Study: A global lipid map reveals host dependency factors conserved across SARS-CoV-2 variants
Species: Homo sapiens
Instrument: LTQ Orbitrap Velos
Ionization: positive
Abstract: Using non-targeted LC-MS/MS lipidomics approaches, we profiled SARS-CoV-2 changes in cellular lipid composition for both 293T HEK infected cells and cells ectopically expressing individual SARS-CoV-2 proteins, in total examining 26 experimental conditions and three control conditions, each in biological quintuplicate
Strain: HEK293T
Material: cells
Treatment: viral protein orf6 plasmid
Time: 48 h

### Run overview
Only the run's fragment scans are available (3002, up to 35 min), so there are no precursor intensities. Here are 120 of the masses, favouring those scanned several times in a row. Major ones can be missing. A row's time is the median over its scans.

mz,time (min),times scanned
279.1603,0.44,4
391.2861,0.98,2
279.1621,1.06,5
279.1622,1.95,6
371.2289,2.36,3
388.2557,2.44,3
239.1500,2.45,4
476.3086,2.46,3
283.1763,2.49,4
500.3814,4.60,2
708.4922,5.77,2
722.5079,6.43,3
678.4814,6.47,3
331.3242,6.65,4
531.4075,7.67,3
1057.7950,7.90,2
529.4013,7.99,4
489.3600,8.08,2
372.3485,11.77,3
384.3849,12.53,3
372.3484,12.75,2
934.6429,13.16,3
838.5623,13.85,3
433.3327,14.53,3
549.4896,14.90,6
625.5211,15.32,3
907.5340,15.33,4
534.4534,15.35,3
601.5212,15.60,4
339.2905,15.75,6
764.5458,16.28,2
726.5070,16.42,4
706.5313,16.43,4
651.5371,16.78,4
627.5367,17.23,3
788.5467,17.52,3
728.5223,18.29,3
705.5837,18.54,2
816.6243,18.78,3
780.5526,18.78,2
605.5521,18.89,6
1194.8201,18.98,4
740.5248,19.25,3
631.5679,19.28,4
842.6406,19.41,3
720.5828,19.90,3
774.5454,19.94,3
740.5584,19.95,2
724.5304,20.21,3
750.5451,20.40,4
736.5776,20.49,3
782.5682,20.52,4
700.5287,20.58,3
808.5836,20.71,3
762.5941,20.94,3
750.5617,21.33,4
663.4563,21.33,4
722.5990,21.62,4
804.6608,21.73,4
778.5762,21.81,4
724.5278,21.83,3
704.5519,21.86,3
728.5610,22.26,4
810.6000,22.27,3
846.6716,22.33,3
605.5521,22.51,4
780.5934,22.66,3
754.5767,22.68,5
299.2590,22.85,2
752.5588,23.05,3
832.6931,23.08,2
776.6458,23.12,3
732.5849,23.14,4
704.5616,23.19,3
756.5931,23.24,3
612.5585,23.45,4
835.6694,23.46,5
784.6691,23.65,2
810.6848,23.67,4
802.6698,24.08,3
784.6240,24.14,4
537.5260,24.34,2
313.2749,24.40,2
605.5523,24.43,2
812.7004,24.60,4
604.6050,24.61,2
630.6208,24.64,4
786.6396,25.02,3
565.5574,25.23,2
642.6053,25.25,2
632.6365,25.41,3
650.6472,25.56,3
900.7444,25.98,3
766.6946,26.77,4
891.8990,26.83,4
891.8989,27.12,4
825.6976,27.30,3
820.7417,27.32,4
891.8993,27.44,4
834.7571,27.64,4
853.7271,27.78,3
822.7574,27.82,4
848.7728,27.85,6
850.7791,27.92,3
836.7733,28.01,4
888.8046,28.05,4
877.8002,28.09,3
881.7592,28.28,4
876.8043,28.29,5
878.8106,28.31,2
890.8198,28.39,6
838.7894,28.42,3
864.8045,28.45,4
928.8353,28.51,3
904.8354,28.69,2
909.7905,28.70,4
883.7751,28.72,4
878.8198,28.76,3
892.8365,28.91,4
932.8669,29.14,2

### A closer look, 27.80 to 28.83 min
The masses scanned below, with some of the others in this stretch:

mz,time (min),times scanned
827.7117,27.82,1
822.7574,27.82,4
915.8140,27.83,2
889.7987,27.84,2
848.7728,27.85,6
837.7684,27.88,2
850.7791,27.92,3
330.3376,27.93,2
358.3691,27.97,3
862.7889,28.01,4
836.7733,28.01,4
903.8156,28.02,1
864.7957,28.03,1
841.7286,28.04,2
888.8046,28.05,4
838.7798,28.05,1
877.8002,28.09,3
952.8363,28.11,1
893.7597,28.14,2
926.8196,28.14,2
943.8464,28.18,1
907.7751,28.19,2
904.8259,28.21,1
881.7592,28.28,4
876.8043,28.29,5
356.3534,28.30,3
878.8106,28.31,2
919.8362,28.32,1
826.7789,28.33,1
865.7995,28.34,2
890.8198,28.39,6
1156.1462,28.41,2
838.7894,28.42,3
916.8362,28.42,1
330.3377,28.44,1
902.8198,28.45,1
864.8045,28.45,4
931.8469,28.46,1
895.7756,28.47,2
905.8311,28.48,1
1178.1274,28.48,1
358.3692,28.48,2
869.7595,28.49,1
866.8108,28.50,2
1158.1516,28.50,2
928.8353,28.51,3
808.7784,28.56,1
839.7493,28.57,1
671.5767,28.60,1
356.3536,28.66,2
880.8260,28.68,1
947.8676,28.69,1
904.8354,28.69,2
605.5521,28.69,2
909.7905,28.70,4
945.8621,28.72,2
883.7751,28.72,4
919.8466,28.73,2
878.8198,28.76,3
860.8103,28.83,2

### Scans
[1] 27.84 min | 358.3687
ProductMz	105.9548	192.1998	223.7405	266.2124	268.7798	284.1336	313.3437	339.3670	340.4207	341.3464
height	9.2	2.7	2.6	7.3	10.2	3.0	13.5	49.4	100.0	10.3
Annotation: Tentative composition C22H48NO2+.

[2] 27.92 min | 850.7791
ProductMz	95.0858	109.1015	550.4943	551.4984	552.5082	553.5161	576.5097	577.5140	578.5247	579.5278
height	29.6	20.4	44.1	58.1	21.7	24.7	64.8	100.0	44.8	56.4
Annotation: Tentative composition C53H102NO6+. The selected precursor is its M+2 isotope peak.

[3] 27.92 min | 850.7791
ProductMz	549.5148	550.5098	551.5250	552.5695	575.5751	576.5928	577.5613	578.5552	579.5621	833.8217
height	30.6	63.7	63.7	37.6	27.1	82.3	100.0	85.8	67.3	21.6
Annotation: Tentative composition C53H102NO6+. The selected precursor is its M+2 isotope peak.

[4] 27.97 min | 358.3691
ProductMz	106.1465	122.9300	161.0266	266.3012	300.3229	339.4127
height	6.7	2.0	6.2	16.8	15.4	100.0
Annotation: Tentative composition C22H48NO2+. Some main peaks are unassigned, so the spectrum may be mixed.

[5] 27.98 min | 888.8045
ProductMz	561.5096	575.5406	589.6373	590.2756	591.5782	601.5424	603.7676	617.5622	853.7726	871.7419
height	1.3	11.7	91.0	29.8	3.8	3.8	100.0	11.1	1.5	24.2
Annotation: Tentative composition C56H106NO6+.

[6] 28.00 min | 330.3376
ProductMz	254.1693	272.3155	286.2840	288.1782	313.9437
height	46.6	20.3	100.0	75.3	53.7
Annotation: Composition C20H44NO2+; not identified further. Some main peaks are unassigned, so the spectrum may be mixed.

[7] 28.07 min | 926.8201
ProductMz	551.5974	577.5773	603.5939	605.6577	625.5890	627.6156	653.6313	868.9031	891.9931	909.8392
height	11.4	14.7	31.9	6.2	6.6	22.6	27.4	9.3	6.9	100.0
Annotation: Tentative composition C59H108NO6+.

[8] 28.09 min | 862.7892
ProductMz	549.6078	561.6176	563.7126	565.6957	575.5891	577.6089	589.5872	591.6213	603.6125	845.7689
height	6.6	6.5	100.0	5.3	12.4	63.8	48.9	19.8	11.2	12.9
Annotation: Tentative composition C54H104NO6+.

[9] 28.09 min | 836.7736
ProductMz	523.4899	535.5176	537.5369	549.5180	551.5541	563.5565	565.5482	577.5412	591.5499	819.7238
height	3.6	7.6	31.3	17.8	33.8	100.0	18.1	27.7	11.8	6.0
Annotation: Tentative composition C52H102NO6+. This scan alone may not settle the call.

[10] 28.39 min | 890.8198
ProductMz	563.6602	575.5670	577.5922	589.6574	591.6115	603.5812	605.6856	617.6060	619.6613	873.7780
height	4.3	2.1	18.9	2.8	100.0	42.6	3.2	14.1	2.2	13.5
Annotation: Tentative composition C56H108NO6+.
Assigned peaks:
- 577.5922 C39H77O2+
- 591.6115 C40H79O2+

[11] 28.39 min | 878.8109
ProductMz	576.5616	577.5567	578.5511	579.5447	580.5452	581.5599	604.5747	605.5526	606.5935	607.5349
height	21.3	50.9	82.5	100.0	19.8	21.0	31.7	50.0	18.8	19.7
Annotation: Tentative composition C55H106NO6+. The selected precursor is its M+2 isotope peak.

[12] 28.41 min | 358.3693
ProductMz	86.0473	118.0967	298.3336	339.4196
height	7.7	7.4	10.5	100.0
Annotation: Composition C22H48NO2+; not identified further.

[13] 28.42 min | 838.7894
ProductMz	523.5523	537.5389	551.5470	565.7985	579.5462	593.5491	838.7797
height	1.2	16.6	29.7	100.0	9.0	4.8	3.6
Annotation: Tentative composition C52H104NO6+. Some main peaks are unassigned, so the spectrum may be mixed.

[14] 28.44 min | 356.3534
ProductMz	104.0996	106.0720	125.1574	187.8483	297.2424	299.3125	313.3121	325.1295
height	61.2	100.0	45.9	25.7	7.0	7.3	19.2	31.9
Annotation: Composition C22H46NO2+; not identified further.

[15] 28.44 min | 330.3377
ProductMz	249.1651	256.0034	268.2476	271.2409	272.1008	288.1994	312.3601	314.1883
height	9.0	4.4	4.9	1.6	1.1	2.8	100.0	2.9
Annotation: Tentative composition C20H44NO2+. Some main peaks are unassigned, so the spectrum may be mixed.

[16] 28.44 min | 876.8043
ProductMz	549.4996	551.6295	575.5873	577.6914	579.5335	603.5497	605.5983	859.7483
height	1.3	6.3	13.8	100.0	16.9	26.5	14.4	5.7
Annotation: Tentative composition C55H106NO6+.

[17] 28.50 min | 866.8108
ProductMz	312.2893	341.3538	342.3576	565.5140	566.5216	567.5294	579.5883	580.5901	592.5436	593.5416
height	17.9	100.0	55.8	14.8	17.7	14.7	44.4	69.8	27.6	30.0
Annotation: Tentative composition C54H106NO6+. The selected precursor is its M+2 isotope peak.

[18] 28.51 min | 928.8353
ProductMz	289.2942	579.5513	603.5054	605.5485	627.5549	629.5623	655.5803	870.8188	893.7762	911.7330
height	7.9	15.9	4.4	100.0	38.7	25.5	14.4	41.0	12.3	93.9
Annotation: Tentative composition C59H110NO6+.

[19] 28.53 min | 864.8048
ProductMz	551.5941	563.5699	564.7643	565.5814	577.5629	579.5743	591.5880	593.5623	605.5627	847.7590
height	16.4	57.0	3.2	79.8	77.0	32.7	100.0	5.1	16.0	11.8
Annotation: Composition C54H106NO6+; not identified further. This scan alone may not settle the call.

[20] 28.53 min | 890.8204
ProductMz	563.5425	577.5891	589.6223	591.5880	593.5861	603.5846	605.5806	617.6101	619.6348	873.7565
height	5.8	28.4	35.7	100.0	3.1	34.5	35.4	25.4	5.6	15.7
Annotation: Tentative composition C56H108NO6+.

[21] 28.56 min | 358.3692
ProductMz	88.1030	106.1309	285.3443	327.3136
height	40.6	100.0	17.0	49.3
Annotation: Composition C22H48NO2+; not identified further. Some main peaks are unassigned, so the spectrum may be mixed.

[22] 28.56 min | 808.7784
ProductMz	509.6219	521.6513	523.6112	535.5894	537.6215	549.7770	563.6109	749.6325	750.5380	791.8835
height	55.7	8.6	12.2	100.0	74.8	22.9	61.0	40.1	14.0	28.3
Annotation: Tentative composition C51H102NO5+.

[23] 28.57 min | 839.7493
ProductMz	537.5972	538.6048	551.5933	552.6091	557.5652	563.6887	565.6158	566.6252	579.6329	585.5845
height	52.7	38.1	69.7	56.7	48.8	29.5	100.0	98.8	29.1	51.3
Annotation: Tentative composition C53H100NaO5+. This ion alone may not settle the call.

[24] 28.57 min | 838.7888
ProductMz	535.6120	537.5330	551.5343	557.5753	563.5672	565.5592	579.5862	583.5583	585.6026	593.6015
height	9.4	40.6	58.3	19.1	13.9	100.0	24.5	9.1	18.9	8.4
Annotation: Tentative composition C52H104NO6+.

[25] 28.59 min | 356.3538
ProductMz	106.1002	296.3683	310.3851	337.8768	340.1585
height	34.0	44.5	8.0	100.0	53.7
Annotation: Composition C22H46NO2+; not identified further. Some main peaks are unassigned, so the spectrum may be mixed.

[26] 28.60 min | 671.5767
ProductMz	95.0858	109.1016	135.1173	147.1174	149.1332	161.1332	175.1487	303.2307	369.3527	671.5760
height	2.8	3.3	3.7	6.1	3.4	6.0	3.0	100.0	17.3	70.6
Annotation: Tentatively the lipid CE 18:2 (C45H76O2, [M+Na]+).
Assigned peaks:
- 147.1174 C11H15+
- 161.1332 C12H17+
- 303.2307 C18H32NaO2+
- 369.3527 C27H45+
- 671.5760 C45H76NaO2+ precursor

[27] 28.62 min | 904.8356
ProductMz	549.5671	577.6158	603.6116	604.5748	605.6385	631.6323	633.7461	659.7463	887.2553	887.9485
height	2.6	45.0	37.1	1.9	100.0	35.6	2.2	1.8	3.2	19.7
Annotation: Composition C57H110NO6+; not identified further. This scan alone may not settle the call.

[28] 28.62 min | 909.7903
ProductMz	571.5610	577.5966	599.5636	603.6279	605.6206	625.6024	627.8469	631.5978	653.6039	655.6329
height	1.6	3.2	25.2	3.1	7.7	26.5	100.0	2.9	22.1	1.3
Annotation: Composition C57H106NaO6+; not identified further. This scan alone may not settle the call.

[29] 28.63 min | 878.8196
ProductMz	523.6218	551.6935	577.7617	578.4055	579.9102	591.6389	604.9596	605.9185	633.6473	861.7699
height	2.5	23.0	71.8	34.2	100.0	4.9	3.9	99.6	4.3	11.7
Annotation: Tentative composition C55H108NO6+. Some main peaks are unassigned, so the spectrum may be mixed.

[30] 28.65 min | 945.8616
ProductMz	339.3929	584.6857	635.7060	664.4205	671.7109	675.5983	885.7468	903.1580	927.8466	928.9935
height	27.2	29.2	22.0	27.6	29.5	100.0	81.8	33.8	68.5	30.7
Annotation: Tentative composition C59H113N2O6+. This ion alone may not settle the call.

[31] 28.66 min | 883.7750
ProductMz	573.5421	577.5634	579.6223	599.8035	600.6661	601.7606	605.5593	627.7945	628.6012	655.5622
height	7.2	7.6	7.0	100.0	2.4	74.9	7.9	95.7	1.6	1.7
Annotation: Composition C55H104NaO6+; not identified further. This scan alone may not settle the call. Some main peaks are unassigned, so the spectrum may be mixed.

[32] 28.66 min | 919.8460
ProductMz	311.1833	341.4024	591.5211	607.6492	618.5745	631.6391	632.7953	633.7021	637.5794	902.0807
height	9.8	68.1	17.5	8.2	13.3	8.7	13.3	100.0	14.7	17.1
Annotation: Tentative composition C57H111N2O6+. This ion alone may not settle the call.

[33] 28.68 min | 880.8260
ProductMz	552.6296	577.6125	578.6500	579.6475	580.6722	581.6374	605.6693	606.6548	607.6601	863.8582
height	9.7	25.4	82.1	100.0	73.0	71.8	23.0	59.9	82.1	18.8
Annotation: Tentative composition C55H108NO6+. The selected precursor is its M+2 isotope peak.

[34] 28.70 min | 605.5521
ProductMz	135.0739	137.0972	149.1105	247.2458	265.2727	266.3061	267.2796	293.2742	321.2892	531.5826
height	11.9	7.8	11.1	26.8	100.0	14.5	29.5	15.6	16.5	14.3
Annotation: Tentative composition C39H73O4+. Some main peaks are unassigned, so the spectrum may be mixed.

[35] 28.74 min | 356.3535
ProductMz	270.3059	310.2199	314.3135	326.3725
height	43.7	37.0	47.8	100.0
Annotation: Composition C22H46NO2+; not identified further. Some main peaks are unassigned, so the spectrum may be mixed.

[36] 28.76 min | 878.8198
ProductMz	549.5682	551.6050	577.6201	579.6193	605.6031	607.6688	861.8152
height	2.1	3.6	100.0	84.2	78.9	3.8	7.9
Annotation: Tentative composition C55H108NO6+. This scan alone may not settle the call.

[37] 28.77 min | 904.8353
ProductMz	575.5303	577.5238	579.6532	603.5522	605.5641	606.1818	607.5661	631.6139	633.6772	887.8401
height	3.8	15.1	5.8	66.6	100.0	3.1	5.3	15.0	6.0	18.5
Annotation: Tentative composition C57H110NO6+.

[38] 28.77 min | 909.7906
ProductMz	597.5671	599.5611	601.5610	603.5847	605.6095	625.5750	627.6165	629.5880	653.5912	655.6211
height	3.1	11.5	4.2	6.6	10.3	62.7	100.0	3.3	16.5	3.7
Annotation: Composition C57H106NaO6+; not identified further. This scan alone may not settle the call.

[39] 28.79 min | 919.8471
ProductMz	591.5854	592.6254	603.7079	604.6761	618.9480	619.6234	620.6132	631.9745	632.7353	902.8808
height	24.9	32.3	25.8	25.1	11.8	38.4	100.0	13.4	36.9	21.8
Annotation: Tentative composition C57H111N2O6+. This ion alone may not settle the call.

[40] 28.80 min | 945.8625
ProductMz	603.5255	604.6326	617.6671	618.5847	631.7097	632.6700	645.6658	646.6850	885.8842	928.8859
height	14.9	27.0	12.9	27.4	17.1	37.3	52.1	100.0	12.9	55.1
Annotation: Tentative composition C59H113N2O6+. This ion alone may not settle the call.

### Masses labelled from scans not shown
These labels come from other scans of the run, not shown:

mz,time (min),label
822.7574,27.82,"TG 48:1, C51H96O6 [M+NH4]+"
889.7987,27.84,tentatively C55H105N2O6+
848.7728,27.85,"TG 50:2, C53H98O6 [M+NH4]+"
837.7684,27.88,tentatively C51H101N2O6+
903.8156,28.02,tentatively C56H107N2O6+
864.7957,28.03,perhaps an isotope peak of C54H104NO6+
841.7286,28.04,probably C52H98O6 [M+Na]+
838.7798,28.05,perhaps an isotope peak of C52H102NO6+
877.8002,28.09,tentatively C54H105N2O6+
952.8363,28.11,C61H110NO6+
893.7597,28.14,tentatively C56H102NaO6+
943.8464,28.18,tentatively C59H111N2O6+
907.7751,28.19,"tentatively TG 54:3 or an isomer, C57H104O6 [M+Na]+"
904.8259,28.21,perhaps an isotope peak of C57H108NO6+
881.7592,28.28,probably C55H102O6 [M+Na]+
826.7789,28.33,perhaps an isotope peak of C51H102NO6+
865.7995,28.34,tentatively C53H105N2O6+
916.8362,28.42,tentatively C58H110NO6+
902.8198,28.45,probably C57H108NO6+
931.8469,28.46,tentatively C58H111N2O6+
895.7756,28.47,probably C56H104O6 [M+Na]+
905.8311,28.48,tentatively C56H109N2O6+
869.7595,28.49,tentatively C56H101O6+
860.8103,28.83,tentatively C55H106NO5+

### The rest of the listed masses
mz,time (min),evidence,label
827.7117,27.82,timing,probably [M+Na]+ of the molecule that gives 822.7574 (TG 48:1)
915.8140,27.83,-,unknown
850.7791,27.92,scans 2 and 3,perhaps an isotope peak of C53H102NO6+
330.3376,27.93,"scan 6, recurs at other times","probably C20H44NO2+ (the spectrum may be mixed) (perhaps background, or a peak's tail)"
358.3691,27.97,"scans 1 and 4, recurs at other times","tentatively C22H48NO2+ (perhaps background, or a peak's tail)"
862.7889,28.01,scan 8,tentatively C54H104NO6+
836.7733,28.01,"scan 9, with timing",probably [M+NH4]+ of the molecule that gives 841.7286 (C52H98O6)
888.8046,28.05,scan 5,tentatively C56H106NO6+
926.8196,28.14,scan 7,tentatively C59H108NO6+
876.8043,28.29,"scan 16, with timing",probably [M+NH4]+ of the molecule that gives 881.7592 (C55H102O6)
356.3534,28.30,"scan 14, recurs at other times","probably C22H46NO2+ (perhaps background, or a peak's tail)"
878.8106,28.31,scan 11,perhaps an isotope peak of C55H106NO6+
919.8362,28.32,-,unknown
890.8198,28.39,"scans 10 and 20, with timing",probably [M+NH4]+ of the molecule that gives 895.7756 (C56H104O6)
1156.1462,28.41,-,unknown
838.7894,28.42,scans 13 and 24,tentatively C52H104NO6+ (the spectrum may be mixed)
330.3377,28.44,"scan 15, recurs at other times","tentatively C20H44NO2+ (the spectrum may be mixed) (perhaps background, or a peak's tail)"
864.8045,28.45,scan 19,probably C54H106NO6+
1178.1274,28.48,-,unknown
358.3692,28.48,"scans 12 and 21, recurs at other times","probably C22H48NO2+ (perhaps background, or a peak's tail)"
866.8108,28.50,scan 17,perhaps an isotope peak of C54H106NO6+
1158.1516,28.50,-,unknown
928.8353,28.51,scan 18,tentatively C59H110NO6+
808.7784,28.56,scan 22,tentatively C51H102NO5+
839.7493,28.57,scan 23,tentatively C53H100NaO5+
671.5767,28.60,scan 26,"tentatively CE 18:2, C45H76O2 [M+Na]+"
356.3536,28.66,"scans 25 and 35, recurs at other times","probably C22H46NO2+ (the spectrum may be mixed) (perhaps background, or a peak's tail)"
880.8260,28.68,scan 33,perhaps an isotope peak of C55H108NO6+
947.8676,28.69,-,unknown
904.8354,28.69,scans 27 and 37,probably C57H110NO6+
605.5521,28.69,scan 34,tentatively C39H73O4+ (the spectrum may be mixed)
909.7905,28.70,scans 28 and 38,probably C57H106NaO6+
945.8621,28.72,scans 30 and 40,tentatively C59H113N2O6+
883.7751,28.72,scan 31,probably C55H104NaO6+ (the spectrum may be mixed)
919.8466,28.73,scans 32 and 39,tentatively C57H111N2O6+
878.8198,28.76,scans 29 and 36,tentatively C55H108NO6+ (the spectrum may be mixed)

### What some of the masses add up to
- At 27.82 min, 2 masses probably come from one molecule, TG 48:1 (C51H96O6): 822.7574 [M+NH4]+ and 827.7117 [M+Na]+.
- At 28.04 min, 2 masses probably come from one molecule, C52H98O6: 841.7286 [M+Na]+ and 836.7733 [M+NH4]+.
- At 28.28 min, 2 masses probably come from one molecule, C55H102O6: 881.7592 [M+Na]+ and 876.8043 [M+NH4]+.
- At 28.47 min, 2 masses probably come from one molecule, C56H104O6: 895.7756 [M+Na]+ and 890.8198 [M+NH4]+.